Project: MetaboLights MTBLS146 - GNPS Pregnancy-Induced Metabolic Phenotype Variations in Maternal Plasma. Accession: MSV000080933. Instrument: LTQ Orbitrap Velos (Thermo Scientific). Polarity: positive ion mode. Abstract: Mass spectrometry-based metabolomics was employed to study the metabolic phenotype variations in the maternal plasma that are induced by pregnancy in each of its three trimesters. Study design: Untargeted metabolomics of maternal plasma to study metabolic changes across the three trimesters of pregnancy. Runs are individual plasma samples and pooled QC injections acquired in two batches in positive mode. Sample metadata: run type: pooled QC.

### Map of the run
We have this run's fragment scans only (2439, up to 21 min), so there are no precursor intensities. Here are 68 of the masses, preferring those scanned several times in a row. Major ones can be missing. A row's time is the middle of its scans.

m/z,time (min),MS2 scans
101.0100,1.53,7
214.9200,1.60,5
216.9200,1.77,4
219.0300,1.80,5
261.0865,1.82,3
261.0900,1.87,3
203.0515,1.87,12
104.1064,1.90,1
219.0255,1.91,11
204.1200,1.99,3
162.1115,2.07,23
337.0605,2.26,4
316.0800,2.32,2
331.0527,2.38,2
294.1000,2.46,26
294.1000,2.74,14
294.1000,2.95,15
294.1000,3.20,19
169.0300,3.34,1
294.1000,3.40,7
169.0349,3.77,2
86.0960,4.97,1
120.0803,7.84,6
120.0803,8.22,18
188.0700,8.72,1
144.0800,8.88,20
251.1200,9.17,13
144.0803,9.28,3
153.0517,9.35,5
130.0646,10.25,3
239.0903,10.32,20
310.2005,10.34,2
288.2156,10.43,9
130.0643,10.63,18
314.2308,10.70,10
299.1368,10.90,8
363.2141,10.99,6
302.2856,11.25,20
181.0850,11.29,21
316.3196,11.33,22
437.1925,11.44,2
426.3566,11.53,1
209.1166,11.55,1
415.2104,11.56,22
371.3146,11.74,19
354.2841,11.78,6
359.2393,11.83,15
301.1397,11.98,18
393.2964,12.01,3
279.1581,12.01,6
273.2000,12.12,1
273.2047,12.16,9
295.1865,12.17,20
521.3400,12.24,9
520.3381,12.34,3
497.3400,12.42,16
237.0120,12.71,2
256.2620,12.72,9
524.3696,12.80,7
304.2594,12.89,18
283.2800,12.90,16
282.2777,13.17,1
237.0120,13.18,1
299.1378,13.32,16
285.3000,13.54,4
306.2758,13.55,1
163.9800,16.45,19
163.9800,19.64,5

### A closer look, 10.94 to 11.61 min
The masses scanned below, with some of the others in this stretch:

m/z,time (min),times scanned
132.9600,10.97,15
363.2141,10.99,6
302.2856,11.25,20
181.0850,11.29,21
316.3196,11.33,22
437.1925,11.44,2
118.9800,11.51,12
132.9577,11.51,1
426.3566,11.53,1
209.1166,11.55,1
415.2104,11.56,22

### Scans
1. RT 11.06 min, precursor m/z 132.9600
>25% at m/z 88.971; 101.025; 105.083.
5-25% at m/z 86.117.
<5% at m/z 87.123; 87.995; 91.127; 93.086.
Likely inorganic or metal-containing ion. This scan alone may not settle the call. Confidence 0.78.

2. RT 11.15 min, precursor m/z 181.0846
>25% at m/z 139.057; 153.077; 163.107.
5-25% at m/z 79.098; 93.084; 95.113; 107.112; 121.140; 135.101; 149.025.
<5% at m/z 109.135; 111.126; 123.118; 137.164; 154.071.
Tentative composition C10H13O3+. This scan alone may not settle the call. Much of the strong signal is not assigned to this ion.

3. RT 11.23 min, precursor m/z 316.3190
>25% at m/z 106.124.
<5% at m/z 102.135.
Tentative composition C19H42NO2+. This scan alone may not settle the call. Much of the strong signal is not assigned to this ion.

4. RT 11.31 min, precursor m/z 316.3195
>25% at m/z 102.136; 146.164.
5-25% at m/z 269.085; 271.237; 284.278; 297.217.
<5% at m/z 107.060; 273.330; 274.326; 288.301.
Tentative composition C19H42NO2+. This scan alone may not settle the call. Much of the strong signal is not assigned to this ion.

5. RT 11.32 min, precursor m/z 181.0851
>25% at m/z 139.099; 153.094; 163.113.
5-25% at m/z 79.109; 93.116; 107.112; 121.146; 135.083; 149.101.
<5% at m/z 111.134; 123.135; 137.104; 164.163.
Tentative composition C10H13O3+. This scan alone may not settle the call. Much of the strong signal is not assigned to this ion.

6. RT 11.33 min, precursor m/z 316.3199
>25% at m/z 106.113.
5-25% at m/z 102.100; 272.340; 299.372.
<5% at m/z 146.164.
Tentative composition C19H42NO2+. This scan alone may not settle the call. Much of the strong signal is not assigned to this ion.

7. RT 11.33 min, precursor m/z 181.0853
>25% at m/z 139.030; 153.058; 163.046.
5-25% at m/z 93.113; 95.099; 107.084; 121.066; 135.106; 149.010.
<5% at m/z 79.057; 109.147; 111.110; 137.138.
Tentative composition C10H13O3+. Much of the strong signal is not assigned to this ion.

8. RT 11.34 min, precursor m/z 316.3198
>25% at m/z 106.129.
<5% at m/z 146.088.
Tentative composition C19H42NO2+. This scan alone may not settle the call. Much of the strong signal is not assigned to this ion.

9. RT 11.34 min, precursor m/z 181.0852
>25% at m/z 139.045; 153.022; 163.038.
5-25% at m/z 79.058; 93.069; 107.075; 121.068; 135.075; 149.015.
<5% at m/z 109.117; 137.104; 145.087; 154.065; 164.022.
Tentative composition C10H13O3+. This scan alone may not settle the call. Much of the strong signal is not assigned to this ion.

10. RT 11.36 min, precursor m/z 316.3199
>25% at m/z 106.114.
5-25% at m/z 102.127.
Tentative composition C19H42NO2+. This scan alone may not settle the call. Much of the strong signal is not assigned to this ion.

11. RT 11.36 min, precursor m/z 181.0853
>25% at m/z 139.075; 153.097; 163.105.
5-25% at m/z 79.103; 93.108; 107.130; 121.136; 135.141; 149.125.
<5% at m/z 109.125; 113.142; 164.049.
Tentative composition C10H13O3+. This scan alone may not settle the call. Much of the strong signal is not assigned to this ion.

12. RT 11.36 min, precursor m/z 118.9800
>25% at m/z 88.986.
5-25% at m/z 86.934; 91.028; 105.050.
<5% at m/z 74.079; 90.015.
Likely inorganic or metal-containing ion. This scan alone may not settle the call. Confidence 0.78.

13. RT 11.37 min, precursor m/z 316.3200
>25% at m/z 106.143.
Tentative composition C19H42NO2+. This scan alone may not settle the call. Much of the strong signal is not assigned to this ion.

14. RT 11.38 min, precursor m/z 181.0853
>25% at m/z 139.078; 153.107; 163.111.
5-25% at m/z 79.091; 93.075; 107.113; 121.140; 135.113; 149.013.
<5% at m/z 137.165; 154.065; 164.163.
Tentative composition C10H13O3+. This scan alone may not settle the call. Much of the strong signal is not assigned to this ion.

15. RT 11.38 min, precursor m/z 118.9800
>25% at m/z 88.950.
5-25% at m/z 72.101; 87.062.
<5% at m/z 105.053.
Likely inorganic or metal-containing ion. Confidence 0.80.

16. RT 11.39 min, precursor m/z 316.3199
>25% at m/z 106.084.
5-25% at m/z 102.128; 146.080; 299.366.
Tentative composition C19H42NO2+. This scan alone may not settle the call. Much of the strong signal is not assigned to this ion.

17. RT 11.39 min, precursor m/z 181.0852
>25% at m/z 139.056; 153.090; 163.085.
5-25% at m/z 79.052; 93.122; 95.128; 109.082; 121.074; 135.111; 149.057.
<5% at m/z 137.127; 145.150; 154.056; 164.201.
Tentative composition C10H13O3+. This scan alone may not settle the call. Much of the strong signal is not assigned to this ion.

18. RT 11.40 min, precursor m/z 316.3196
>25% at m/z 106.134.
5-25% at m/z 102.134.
Tentative composition C19H42NO2+. This scan alone may not settle the call. Much of the strong signal is not assigned to this ion.

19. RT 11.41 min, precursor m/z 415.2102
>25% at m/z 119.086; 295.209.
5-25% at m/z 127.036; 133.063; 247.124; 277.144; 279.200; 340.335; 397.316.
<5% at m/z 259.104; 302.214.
Tentative composition C24H31O6+. This scan alone may not settle the call. Confidence 0.73.
Annotated peaks: 119.086 = C9H11+; 133.063 = C9H9O+; 277.144 = C16H21O4+ loss of C8H10O2

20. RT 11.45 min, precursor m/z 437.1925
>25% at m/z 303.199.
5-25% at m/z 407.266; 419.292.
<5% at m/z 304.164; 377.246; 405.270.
Tentative composition C24H30NaO6+. This ion alone may not settle the call. Much of the strong signal is not assigned to this ion.

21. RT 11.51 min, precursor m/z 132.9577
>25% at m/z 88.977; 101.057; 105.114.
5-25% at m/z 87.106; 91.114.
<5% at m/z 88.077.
Likely inorganic or metal-containing ion. This scan alone may not settle the call. Confidence 0.69.

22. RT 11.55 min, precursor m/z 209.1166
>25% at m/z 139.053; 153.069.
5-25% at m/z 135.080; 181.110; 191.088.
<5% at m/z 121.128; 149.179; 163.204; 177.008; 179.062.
Tentative composition C12H17O3+. This scan alone may not settle the call.

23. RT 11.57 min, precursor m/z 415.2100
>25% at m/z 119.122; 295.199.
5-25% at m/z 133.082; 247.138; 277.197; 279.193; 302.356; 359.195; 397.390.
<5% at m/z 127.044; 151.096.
Tentative composition C24H31O6+. This scan alone may not settle the call. Much of the strong signal is not assigned to this ion.

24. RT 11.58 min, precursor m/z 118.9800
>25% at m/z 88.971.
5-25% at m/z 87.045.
Likely inorganic or metal-containing ion. This scan alone may not settle the call. Confidence 0.78.

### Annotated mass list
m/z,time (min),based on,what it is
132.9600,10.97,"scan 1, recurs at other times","probably an inorganic or metal-containing ion (perhaps background, or a peak's tail)"
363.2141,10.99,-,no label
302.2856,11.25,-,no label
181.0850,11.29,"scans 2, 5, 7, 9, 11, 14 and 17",tentatively C10H13O3+ (the spectrum may be mixed)
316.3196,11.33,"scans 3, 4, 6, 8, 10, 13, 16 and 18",tentatively C19H42NO2+ (the spectrum may be mixed)
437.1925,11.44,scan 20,tentatively C24H30NaO6+ (the spectrum may be mixed)
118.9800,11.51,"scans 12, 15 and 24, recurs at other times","probably an inorganic or metal-containing ion (perhaps background, or a peak's tail)"
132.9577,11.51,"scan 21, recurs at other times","probably an inorganic or metal-containing ion (perhaps background, or a peak's tail)"
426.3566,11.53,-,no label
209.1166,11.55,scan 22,tentatively C12H17O3+
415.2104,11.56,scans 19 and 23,tentatively C24H31O6+